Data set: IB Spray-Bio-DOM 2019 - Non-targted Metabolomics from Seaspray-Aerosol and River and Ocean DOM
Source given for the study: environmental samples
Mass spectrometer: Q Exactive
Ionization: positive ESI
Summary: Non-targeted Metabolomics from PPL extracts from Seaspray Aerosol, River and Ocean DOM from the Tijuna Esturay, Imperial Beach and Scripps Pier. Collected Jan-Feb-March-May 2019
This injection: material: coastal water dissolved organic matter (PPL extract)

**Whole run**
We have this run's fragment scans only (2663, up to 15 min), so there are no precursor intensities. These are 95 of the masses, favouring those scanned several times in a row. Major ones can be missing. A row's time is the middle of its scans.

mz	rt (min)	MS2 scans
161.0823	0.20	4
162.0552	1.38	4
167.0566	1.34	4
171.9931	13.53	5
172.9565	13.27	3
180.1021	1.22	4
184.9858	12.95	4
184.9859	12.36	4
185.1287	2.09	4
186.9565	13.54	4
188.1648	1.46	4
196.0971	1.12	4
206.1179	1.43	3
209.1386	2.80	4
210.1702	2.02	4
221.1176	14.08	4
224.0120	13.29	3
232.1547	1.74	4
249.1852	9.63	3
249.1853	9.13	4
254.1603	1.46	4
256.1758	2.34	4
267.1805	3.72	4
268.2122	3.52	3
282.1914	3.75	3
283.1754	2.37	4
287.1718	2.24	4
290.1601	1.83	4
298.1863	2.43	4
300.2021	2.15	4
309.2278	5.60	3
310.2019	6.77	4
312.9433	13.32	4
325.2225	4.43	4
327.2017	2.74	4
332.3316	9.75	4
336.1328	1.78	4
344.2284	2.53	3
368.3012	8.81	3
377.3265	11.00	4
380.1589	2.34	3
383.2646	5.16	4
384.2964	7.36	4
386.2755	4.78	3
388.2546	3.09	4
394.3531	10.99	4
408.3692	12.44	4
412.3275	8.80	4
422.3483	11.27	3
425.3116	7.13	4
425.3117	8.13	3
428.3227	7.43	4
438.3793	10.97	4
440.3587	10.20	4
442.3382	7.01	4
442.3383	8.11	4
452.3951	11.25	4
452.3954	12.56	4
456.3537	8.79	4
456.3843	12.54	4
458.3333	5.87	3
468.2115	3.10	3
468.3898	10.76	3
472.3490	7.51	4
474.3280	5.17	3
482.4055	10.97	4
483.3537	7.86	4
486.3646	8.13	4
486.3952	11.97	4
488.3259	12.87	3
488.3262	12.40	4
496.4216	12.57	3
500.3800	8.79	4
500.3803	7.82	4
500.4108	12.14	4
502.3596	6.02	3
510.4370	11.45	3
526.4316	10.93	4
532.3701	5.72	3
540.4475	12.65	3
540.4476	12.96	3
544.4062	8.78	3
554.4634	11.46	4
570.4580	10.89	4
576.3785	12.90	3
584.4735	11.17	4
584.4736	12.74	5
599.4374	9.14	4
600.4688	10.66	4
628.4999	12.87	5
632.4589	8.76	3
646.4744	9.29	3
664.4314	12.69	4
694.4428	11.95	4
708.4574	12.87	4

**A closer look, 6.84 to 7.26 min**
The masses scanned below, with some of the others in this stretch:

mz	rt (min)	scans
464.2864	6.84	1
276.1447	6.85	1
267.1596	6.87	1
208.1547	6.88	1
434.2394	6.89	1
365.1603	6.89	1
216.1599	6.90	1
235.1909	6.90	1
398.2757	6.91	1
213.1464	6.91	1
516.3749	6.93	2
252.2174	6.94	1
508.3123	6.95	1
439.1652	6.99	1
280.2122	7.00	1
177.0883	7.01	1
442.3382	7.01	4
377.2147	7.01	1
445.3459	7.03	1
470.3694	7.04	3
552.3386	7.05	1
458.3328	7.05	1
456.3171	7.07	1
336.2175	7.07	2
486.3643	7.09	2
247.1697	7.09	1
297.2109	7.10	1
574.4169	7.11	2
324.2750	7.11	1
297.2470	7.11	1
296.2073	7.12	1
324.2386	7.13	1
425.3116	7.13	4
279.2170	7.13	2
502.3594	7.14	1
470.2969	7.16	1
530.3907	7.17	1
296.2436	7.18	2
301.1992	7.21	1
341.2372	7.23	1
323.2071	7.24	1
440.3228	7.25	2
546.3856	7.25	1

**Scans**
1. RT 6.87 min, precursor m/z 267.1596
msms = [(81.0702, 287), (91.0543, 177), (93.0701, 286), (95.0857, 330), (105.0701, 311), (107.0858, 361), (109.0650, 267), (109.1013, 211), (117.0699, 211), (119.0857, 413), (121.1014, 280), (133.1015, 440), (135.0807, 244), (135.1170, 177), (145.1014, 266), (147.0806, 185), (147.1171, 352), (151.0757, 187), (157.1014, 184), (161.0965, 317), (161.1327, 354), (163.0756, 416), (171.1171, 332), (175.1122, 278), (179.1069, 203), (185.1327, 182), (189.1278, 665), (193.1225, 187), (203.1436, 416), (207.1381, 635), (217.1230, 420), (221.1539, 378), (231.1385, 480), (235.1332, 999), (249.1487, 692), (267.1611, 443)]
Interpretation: Ion formula C15H23O4+; adduct and structure open. Estimated probability 1.00.
Peak assignments:
m/z 81.0702 C6H9+
m/z 91.0543 C7H7+
m/z 93.0701 C7H9+
m/z 95.0857 C7H11+
m/z 105.0701 C8H9+
m/z 107.0858 C8H11+
m/z 109.0650 C7H9O+
m/z 109.1013 C8H13+
m/z 117.0699 C9H9+
m/z 119.0857 C9H11+
m/z 121.1014 C9H13+
m/z 135.0807 C9H11O+
m/z 135.1170 C10H15+
m/z 145.1014 C11H13+
m/z 147.0806 C10H11O+
m/z 147.1171 C11H15+
m/z 151.0757 C9H11O2+
m/z 157.1014 C12H13+
m/z 161.0965 C11H13O+
m/z 161.1327 C12H17+
m/z 163.0756 C10H11O2+
m/z 171.1171 C13H15+
m/z 175.1122 C12H15O+ loss of C3H8O3
m/z 179.1069 C11H15O2+ loss of C4H8O2
m/z 185.1327 C14H17+
m/z 189.1278 C13H17O+ loss of C2H6O3
m/z 193.1225 C12H17O2+ loss of C3H6O2
m/z 203.1436 C14H19O+ loss of CH2O2 + H2O
m/z 207.1381 C13H19O2+ loss of C2H4O2
m/z 217.1230 C14H17O2+
m/z 221.1539 C14H21O2+ loss of CH2O2
m/z 231.1385 C15H19O2+ loss of 2 H2O
m/z 235.1332 C14H19O3+ loss of CH4O
m/z 249.1487 C15H21O3+ loss of H2O
m/z 267.1611 C15H23O4+ precursor

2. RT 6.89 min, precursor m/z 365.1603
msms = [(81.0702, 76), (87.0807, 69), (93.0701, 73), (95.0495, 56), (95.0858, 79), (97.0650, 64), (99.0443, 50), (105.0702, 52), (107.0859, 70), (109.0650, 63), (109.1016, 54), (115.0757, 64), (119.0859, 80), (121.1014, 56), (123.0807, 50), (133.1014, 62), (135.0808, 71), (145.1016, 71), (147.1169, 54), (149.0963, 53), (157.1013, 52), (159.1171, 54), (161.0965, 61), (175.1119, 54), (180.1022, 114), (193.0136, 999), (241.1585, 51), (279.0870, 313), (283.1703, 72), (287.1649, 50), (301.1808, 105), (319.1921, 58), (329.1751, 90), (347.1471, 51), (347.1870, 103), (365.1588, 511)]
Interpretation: Best ion formula, uncertain: C19H25O7+. Estimated probability 0.72.
Peak assignments:
m/z 81.0702 C6H9+
m/z 87.0807 C5H11O+
m/z 93.0701 C7H9+
m/z 95.0495 C6H7O+
m/z 95.0858 C7H11+
m/z 97.0650 C6H9O+
m/z 99.0443 C5H7O2+
m/z 105.0702 C8H9+
m/z 107.0859 C8H11+
m/z 109.0650 C7H9O+
m/z 109.1016 C8H13+
m/z 115.0757 C6H11O2+
m/z 119.0859 C9H11+
m/z 121.1014 C9H13+
m/z 123.0807 C8H11O+
m/z 135.0808 C9H11O+
m/z 145.1016 C11H13+
m/z 147.1169 C11H15+
m/z 149.0963 C10H13O+
m/z 157.1013 C12H13+
m/z 159.1171 C12H15+
m/z 161.0965 C11H13O+
m/z 175.1119 C12H15O+
m/z 193.0136 C9H5O5+
m/z 241.1585 C17H21O+
m/z 279.0870 C14H15O6+ loss of C5H10O
m/z 287.1649 C18H23O3+ loss of CH2O4
m/z 365.1588 C19H25O7+ precursor

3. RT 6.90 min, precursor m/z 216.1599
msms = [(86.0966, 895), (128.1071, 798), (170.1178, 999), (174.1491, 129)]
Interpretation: [M+H]+ of C11H21NO3: Ethyl 3-(N-butylacetamido)propionate, CCCCN(CCC(=O)OCC)C(C)=O. Estimated probability 0.96.
Peak assignments:
m/z 86.0966 C5H12N+
m/z 128.1071 C7H14NO+ from *CN(CCCC)C(C)=O
m/z 170.1178 C9H16NO2+ loss of C2H6O
m/z 174.1491 C9H20NO2+ loss of C2H2O
Chance of each structure for C11H21NO3 [M+H]+:
Ethyl 3-(N-butylacetamido)propionate, CCCCN(CCC(=O)OCC)C(C)=O 96%
other 4%

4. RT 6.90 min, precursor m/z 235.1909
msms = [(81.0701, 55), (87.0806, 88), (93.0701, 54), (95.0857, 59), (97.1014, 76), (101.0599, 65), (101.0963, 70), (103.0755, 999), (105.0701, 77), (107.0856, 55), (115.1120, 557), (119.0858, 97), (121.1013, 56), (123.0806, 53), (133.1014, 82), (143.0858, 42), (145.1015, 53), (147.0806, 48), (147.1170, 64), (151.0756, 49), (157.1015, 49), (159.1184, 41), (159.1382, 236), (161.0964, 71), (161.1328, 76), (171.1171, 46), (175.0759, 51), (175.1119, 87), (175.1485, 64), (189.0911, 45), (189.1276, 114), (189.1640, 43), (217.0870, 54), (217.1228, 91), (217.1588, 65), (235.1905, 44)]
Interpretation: Likely formula C12H26O4 ([M+H]+, ion C12H27O4+). Estimated probability 0.97.
Peak assignments:
m/z 81.0701 C6H9+
m/z 87.0806 C5H11O+
m/z 93.0701 C7H9+
m/z 95.0857 C7H11+
m/z 97.1014 C7H13+
m/z 101.0599 C5H9O2+
m/z 101.0963 C6H13O+
m/z 103.0755 C5H11O2+
m/z 105.0701 C8H9+
m/z 107.0856 C8H11+
m/z 115.1120 C7H15O+
m/z 119.0858 C9H11+
m/z 121.1013 C9H13+
m/z 123.0806 C8H11O+
m/z 147.1170 C11H15+
m/z 159.1382 C9H19O2+ loss of C3H8O2
m/z 235.1905 C12H27O4+ precursor

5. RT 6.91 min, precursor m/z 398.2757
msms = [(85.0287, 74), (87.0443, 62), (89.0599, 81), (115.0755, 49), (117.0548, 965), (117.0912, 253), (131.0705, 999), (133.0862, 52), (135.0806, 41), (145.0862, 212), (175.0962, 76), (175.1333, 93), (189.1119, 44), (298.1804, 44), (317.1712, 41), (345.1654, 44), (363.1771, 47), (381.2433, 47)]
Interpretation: Likely formula C18H36O8 ([M+NH4]+, ion C18H40NO8+). Estimated probability 0.94.
Peak assignments:
m/z 85.0287 C4H5O2+
m/z 87.0443 C4H7O2+
m/z 89.0599 C4H9O2+
m/z 115.0755 C6H11O2+
m/z 117.0548 C5H9O3+
m/z 117.0912 C6H13O2+
m/z 131.0705 C6H11O3+
m/z 135.0806 C9H11O+
m/z 145.0862 C7H13O3+
m/z 175.0962 C8H15O4+
m/z 175.1333 C9H19O3+
m/z 189.1119 C9H17O4+

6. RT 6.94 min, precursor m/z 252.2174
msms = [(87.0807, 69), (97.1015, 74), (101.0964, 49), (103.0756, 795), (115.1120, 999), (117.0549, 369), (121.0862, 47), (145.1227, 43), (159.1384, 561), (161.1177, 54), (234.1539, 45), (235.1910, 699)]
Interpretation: Likely formula C12H26O4 ([M+NH4]+, ion C12H30NO4+). Estimated probability 0.98.
Peak assignments:
m/z 87.0807 C5H11O+
m/z 97.1015 C7H13+
m/z 101.0964 C6H13O+
m/z 103.0756 C5H11O2+
m/z 115.1120 C7H15O+
m/z 117.0549 C5H9O3+
m/z 121.0862 C5H13O3+
m/z 159.1384 C9H19O2+
m/z 235.1910 C12H27O4+ loss of NH3

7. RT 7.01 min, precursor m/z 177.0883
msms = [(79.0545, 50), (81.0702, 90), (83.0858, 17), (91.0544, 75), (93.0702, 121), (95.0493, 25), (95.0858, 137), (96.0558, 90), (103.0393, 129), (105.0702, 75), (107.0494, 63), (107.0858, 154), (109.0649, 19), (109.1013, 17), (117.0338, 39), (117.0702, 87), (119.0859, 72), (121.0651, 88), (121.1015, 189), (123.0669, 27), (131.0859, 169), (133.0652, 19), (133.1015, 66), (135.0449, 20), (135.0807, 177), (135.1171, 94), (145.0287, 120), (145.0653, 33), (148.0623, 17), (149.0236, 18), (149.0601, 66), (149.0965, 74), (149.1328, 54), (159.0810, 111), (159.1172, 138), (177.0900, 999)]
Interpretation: By mass alone: 148.0623 C6H6N5+, 135.0807 C9H11O+, 123.0669 C5H7N4+, 121.1015 C9H13+, 121.0651 C8H9O+, 109.1013 C8H13+, 109.0649 C7H9O+, 107.0858 C8H11+, 107.0494 C7H7O+, 105.0702 C8H9+, 103.0393 C4H7O3+, 96.0558 C4H6N3+, 95.0858 C7H11+, 95.0493 C6H7O+, 93.0702 C7H9+, 83.0858 C6H11+, 81.0702 C6H9+, 79.0545 C6H7+.

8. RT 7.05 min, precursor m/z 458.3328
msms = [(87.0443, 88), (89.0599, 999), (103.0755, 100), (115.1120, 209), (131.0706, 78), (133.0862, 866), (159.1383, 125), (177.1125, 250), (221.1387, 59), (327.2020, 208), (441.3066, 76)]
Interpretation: Likely formula C21H44O9 ([M+NH4]+, ion C21H48NO9+). Estimated probability 0.99. Likely class: Organooxygen compounds.
Peak assignments:
m/z 87.0443 C4H7O2+
m/z 89.0599 C4H9O2+
m/z 103.0755 C5H11O2+
m/z 115.1120 C7H15O+
m/z 131.0706 C6H11O3+
m/z 159.1383 C9H19O2+
m/z 177.1125 C8H17O4+
m/z 221.1387 C10H21O5+
m/z 327.2020 C14H31O8+
m/z 441.3066 C21H45O9+ loss of NH3
Chance of each structure for C21H44O9 [M+NH4]+:
CCCCOCC(C)OCCOCCOCCOCCOCCOCCOCCO (in silico) 10%
CCCCCOCCOCCOCCOCCOCCOCCOCCOCCO 10%
CCC(C)COCCOCCOCCOCCOCCOCCOCCOCCO 6%
CC(C)CCOCCOCCOCCOCCOCCOCCOCCOCCO 5%
other 69%

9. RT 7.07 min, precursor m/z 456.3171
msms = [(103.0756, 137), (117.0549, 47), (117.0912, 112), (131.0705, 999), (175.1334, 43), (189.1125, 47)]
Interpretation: Likely formula C21H42O9 ([M+NH4]+, ion C21H46NO9+). Estimated probability 0.99.
Peak assignments:
m/z 103.0756 C5H11O2+
m/z 117.0549 C5H9O3+
m/z 117.0912 C6H13O2+
m/z 131.0705 C6H11O3+
m/z 175.1334 C9H19O3+
m/z 189.1125 C9H17O4+
Chance of each structure for C21H42O9 [M+NH4]+:
CC(O)COC(C)COC(C)COC(C)COC(C)COC(C)COC(C)C(=O)O (in silico) 19%
CC(O)COC(C)COC(C)COC(C)COC(C)COC(C)COCCC(=O)O 8%
other 73%

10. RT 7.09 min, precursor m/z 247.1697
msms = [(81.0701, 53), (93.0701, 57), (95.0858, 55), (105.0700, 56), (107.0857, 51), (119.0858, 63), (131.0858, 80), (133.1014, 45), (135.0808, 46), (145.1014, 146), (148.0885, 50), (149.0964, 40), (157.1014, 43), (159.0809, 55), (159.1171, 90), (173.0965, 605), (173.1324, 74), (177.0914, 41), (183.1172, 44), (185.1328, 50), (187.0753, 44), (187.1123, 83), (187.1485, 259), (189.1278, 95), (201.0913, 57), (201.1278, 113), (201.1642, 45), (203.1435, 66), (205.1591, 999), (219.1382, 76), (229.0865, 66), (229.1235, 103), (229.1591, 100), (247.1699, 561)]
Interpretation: Ion formula C16H23O2+; adduct and structure open. Estimated probability 1.00.
Peak assignments:
m/z 81.0701 C6H9+
m/z 93.0701 C7H9+
m/z 95.0858 C7H11+
m/z 105.0700 C8H9+
m/z 107.0857 C8H11+
m/z 119.0858 C9H11+
m/z 131.0858 C10H11+
m/z 135.0808 C9H11O+
m/z 145.1014 C11H13+
m/z 149.0964 C10H13O+ loss of C6H10O
m/z 157.1014 C12H13+ loss of C4H10O2
m/z 159.0809 C11H11O+ loss of C5H12O
m/z 159.1171 C12H15+ loss of C4H8O2
m/z 173.0965 C12H13O+ loss of C4H10O
m/z 173.1324 C13H17+ loss of C3H6O2
m/z 177.0914 C11H13O2+ loss of C5H10
m/z 183.1172 C14H15+
m/z 185.1328 C14H17+ loss of C2H6O2
m/z 187.1123 C13H15O+ loss of C3H8O
m/z 187.1485 C14H19+ loss of C2H4O2
m/z 189.1278 C13H17O+ loss of C3H6O
m/z 201.1278 C14H17O+ loss of C2H6O
m/z 201.1642 C15H21+ loss of CH2O2
m/z 203.1435 C14H19O+ loss of C2H4O
m/z 205.1591 C14H21O+ loss of C2H2O
m/z 219.1382 C14H19O2+ loss of C2H4
m/z 229.1591 C16H21O+ loss of H2O
m/z 247.1699 C16H23O2+ precursor

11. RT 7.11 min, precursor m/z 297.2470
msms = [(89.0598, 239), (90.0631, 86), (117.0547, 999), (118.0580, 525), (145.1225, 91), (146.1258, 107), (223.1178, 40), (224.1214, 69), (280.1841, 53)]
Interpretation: Likely formula C14H30O5 ([M+NH4]+, ion C14H34NO5+). What was isolated is the M+1 isotope of that ion. Estimated probability 0.84.

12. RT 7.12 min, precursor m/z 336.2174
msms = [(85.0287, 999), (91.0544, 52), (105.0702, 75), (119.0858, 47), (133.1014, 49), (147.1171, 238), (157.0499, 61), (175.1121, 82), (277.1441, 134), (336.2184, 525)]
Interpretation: Ion formula C19H30NO4+; adduct and structure open. Estimated probability 1.00.
Peak assignments:
m/z 85.0287 C4H5O2+
m/z 91.0544 C7H7+
m/z 105.0702 C8H9+
m/z 119.0858 C9H11+
m/z 147.1171 C11H15+
m/z 157.0499 C7H9O4+
m/z 175.1121 C12H15O+
m/z 277.1441 C16H21O4+ loss of C3H9N
m/z 336.2184 C19H30NO4+ precursor

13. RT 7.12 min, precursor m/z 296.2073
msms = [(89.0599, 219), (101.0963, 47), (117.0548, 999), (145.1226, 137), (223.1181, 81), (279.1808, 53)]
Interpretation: [M+NH4]+ of C13H26O6; best candidate, uncertain: methyl 2-[2-[2-(2-butoxyethoxy)ethoxy]ethoxy]acetate, CCCCOCCOCCOCCOCC(=O)OC. Estimated probability 0.66.
Peak assignments:
m/z 89.0599 C4H9O2+
m/z 101.0963 C6H13O+
m/z 117.0548 C5H9O3+
m/z 145.1226 C8H17O2+
m/z 223.1181 C9H19O6+ loss of C4H11N
m/z 279.1808 C13H27O6+ loss of NH3
Chance of each structure for C13H26O6 [M+NH4]+:
methyl 2-[2-[2-(2-butoxyethoxy)ethoxy]ethoxy]acetate, CCCCOCCOCCOCCOCC(=O)OC 66%
other 34%

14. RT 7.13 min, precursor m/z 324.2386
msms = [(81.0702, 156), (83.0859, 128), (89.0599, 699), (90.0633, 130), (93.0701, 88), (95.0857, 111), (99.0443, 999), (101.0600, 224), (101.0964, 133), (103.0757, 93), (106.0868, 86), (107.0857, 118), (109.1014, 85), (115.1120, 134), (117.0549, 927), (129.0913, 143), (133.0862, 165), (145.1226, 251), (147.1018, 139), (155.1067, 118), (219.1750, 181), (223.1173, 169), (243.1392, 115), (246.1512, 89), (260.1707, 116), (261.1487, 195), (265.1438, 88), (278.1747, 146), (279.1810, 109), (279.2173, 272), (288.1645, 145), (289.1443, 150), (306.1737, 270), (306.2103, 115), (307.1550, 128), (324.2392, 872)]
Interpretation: [M+NH4]+ of C15H30O6; a weak lead is ethyl 3-[2-[2-(2-butoxyethoxy)ethoxy]ethoxy]propanoate, CCCCOCCOCCOCCOCCC(=O)OCC or something close to it. Estimated probability 0.51.
Peak assignments:
m/z 81.0702 C6H9+
m/z 83.0859 C6H11+
m/z 89.0599 C4H9O2+
m/z 93.0701 C7H9+
m/z 95.0857 C7H11+
m/z 99.0443 C5H7O2+
m/z 101.0600 C5H9O2+
m/z 101.0964 C6H13O+
m/z 103.0757 C5H11O2+
m/z 107.0857 C8H11+
m/z 109.1014 C8H13+
m/z 115.1120 C7H15O+
m/z 117.0549 C5H9O3+
m/z 129.0913 C7H13O2+
m/z 145.1226 C8H17O2+
m/z 147.1018 C7H15O3+
m/z 155.1067 C9H15O2+
m/z 223.1173 C9H19O6+
m/z 279.1810 C13H27O6+ loss of C2H7N
m/z 279.2173 C14H31O5+ loss of CH3NO
m/z 324.2392 C15H34NO6+ precursor
Chance of each structure for C15H30O6 [M+NH4]+:
ethyl 3-[2-[2-(2-butoxyethoxy)ethoxy]ethoxy]propanoate, CCCCOCCOCCOCCOCCC(=O)OCC 37%
CCCCOC(=O)CCOCCOCCOCCOCC (in silico) 3%
other 60%

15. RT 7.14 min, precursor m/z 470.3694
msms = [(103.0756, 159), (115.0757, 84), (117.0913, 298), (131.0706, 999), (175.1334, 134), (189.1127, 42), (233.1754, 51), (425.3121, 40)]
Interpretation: Likely formula C23H48O8 ([M+NH4]+, ion C23H52NO8+). A better scan would help confirm this. Estimated probability 0.88.
Peak assignments:
m/z 103.0756 C5H11O2+
m/z 115.0757 C6H11O2+
m/z 117.0913 C6H13O2+
m/z 131.0706 C6H11O3+
m/z 175.1334 C9H19O3+
m/z 189.1127 C9H17O4+
m/z 233.1754 C12H25O4+
m/z 425.3121 C21H45O8+ loss of C2H7N
Chance of each structure for C23H48O8 [M+NH4]+:
CCOC(C)COC(C)COC(C)COC(C)COC(C)COC(C)COC(C)CO 19%
CCOCC(C)OCC(C)OCC(C)OCC(C)OCC(C)OCC(C)OCC(C)O 18%
other 63%

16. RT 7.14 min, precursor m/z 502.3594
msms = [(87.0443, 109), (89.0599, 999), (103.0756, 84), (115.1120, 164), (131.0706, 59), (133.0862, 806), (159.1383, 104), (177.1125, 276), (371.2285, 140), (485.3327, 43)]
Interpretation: Likely formula C23H48O10 ([M+NH4]+, ion C23H52NO10+). Estimated probability 0.99.
Peak assignments:
m/z 87.0443 C4H7O2+
m/z 89.0599 C4H9O2+
m/z 103.0756 C5H11O2+
m/z 115.1120 C7H15O+
m/z 131.0706 C6H11O3+
m/z 159.1383 C9H19O2+
m/z 177.1125 C8H17O4+
m/z 371.2285 C16H35O9+
m/z 485.3327 C23H49O10+ loss of NH3
Chance of each structure for C23H48O10 [M+NH4]+:
CCCCCOCCOCCOCCOCCOCCOCCOCCOCCOCCO 34%
CC(C)CCOCCOCCOCCOCCOCCOCCOCCOCCOCCO 15%
CCC(C)COCCOCCOCCOCCOCCOCCOCCOCCOCCO 11%
other 40%

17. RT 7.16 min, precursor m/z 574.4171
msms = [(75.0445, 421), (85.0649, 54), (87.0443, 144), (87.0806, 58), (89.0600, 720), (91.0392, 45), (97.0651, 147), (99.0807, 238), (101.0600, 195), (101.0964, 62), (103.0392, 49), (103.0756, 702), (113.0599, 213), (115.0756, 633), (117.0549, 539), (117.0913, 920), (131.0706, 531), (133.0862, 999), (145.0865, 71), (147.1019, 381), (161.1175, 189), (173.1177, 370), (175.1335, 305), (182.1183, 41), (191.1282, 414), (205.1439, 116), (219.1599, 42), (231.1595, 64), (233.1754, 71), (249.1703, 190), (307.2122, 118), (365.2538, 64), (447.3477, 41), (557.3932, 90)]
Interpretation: Likely formula C27H56O11 ([M+NH4]+, ion C27H60NO11+). Estimated probability 0.95.
Peak assignments:
m/z 75.0445 C3H7O2+
m/z 85.0649 C5H9O+
m/z 87.0443 C4H7O2+
m/z 87.0806 C5H11O+
m/z 89.0600 C4H9O2+
m/z 91.0392 C3H7O3+
m/z 97.0651 C6H9O+
m/z 99.0807 C6H11O+
m/z 101.0600 C5H9O2+
m/z 101.0964 C6H13O+
m/z 103.0392 C4H7O3+
m/z 103.0756 C5H11O2+
m/z 113.0599 C6H9O2+
m/z 115.0756 C6H11O2+
m/z 117.0549 C5H9O3+
m/z 117.0913 C6H13O2+
m/z 131.0706 C6H11O3+
m/z 145.0865 C7H13O3+
m/z 147.1019 C7H15O3+
m/z 161.1175 C8H17O3+
m/z 173.1177 C9H17O3+
m/z 175.1335 C9H19O3+
m/z 182.1183 C10H16NO2+
m/z 191.1282 C9H19O4+
m/z 205.1439 C10H21O4+
m/z 219.1599 C11H23O4+
m/z 231.1595 C12H23O4+
m/z 233.1754 C12H25O4+
m/z 249.1703 C12H25O5+
m/z 307.2122 C15H31O6+

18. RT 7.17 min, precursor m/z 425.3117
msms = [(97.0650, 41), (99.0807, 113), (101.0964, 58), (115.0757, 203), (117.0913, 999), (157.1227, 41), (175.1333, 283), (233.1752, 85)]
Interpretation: [M+H]+ of C21H44O8; best candidate, uncertain: PPG (7), CC(O)COC(C)COC(C)COC(C)COC(C)COC(C)COC(C)CO. Estimated probability 0.57.
Peak assignments:
m/z 97.0650 C6H9O+
m/z 99.0807 C6H11O+
m/z 101.0964 C6H13O+
m/z 115.0757 C6H11O2+
m/z 117.0913 C6H13O2+
m/z 157.1227 C9H17O2+
m/z 175.1333 C9H19O3+
m/z 233.1752 C12H25O4+
Chance of each structure for C21H44O8 [M+H]+:
PPG (7), CC(O)COC(C)COC(C)COC(C)COC(C)COC(C)COC(C)CO 57%
CC(O)COCC(C)OCC(C)OCC(C)OCC(C)OCC(C)OCC(C)O 7%
OCCCOCCCOCCCOCCCOCCCOCCCOCCCO 6%
other 30%

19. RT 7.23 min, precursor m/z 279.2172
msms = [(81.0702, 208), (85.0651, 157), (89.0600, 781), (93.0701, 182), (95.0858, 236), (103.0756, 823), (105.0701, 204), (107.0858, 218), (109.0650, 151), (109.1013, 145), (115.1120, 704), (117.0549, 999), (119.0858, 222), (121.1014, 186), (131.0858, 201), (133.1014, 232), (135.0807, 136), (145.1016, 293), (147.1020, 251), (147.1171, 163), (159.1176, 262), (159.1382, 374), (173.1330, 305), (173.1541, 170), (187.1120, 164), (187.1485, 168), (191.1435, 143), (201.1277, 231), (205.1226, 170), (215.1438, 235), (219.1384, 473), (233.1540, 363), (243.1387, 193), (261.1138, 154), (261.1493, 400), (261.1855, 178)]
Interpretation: Likely formula C14H30O5 ([M+H]+, ion C14H31O5+). Estimated probability 0.97. Likely class: Organooxygen compounds.
Peak assignments:
m/z 81.0702 C6H9+
m/z 85.0651 C5H9O+
m/z 89.0600 C4H9O2+
m/z 93.0701 C7H9+
m/z 95.0858 C7H11+
m/z 103.0756 C5H11O2+
m/z 105.0701 C8H9+
m/z 107.0858 C8H11+
m/z 109.0650 C7H9O+
m/z 109.1013 C8H13+
m/z 115.1120 C7H15O+
m/z 117.0549 C5H9O3+
m/z 119.0858 C9H11+
m/z 121.1014 C9H13+
m/z 131.0858 C10H11+
m/z 135.0807 C9H11O+
m/z 145.1016 C11H13+
m/z 147.1020 C7H15O3+
m/z 147.1171 C11H15+
m/z 159.1382 C9H19O2+
m/z 173.1541 C10H21O2+
m/z 191.1435 C13H19O+
Chance of each structure for C14H30O5 [M+H]+:
1-[2-[2-[2-(2-methoxyethoxy)ethoxy]ethoxy]ethoxy]pentane, CCCCCOCCOCCOCCOCCOC 18%
COCCOCCOCCOCCOCCC(C)C 10%
other 72%

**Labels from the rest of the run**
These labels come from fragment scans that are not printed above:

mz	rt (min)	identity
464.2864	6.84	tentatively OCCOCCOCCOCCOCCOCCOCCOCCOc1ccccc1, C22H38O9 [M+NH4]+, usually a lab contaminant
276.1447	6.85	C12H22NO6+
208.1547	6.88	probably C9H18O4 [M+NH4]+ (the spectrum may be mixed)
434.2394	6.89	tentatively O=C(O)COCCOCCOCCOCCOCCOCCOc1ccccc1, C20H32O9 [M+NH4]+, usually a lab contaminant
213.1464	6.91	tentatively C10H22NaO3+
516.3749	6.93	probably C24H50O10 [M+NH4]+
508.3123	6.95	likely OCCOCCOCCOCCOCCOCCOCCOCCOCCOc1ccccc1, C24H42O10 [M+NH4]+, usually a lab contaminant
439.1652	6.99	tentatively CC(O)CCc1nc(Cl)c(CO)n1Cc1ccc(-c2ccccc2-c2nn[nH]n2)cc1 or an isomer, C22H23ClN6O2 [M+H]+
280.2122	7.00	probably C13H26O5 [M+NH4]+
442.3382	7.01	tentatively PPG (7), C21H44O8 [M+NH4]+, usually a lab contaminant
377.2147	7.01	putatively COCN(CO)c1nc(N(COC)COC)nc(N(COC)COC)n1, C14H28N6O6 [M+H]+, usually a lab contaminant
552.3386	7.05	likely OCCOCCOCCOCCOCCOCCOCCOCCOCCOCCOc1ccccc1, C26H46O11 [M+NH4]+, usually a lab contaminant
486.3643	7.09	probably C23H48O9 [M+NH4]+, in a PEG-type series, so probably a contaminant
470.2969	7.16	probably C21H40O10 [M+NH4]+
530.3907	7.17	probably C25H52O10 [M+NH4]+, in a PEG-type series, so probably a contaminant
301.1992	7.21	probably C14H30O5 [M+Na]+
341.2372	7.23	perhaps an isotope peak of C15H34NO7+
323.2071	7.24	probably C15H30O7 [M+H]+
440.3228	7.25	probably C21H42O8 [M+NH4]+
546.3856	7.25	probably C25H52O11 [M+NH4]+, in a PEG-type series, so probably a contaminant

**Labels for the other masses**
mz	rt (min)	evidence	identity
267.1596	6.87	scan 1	C15H23O4+
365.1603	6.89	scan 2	tentatively C19H25O7+
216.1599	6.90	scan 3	Ethyl 3-(N-butylacetamido)propionate, C11H21NO3 [M+H]+
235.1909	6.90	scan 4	probably C12H26O4 [M+H]+, in a PEG-type series, so probably a contaminant
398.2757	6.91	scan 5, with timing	probably [2M+NH4]+ of the molecule that gives 208.1547 (C9H18O4)
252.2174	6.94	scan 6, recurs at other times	probably C12H26O4 [M+NH4]+ (perhaps background, or a peak's tail)
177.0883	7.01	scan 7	no label
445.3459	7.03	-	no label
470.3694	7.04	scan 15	probably C23H48O8 [M+NH4]+
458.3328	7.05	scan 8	probably C21H44O9 [M+NH4]+, in a PEG-type series, so probably a contaminant
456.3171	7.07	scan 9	probably C21H42O9 [M+NH4]+
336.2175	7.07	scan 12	C19H30NO4+
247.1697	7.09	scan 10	C16H23O2+
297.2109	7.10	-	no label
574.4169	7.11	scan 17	probably C27H56O11 [M+NH4]+, in a PEG-type series, so probably a contaminant
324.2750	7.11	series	probably a PEG-type polymer or detergent, one of a series 44.026 Da apart in neutral mass
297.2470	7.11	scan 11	perhaps an isotope peak of C14H34NO5+
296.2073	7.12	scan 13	tentatively methyl 2-[2-[2-(2-butoxyethoxy)ethoxy]ethoxy]acetate, C13H26O6 [M+NH4]+, usually a lab contaminant
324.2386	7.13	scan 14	tentatively ethyl 3-[2-[2-(2-butoxyethoxy)ethoxy]ethoxy]propanoate or an isomer, C15H30O6 [M+NH4]+, usually a lab contaminant
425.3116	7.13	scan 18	tentatively PPG (7), C21H44O8 [M+H]+, usually a lab contaminant
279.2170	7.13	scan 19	probably C14H30O5 [M+H]+, in a PEG-type series, so probably a contaminant
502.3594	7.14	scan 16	probably C23H48O10 [M+NH4]+, in a PEG-type series, so probably a contaminant
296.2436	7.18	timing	probably [M+NH4]+ of the molecule that gives 279.2170 (C14H30O5), in a PEG-type series, so probably a contaminant

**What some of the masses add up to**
- At 6.88 min, 2 masses probably come from one molecule, C9H18O4: 208.1547 [M+NH4]+ and 398.2757 [2M+NH4]+.
- At 7.13 min, 2 masses probably come from one molecule, C14H30O5, in a PEG-type series, so probably a contaminant: 279.2170 [M+H]+ and 296.2436 [M+NH4]+.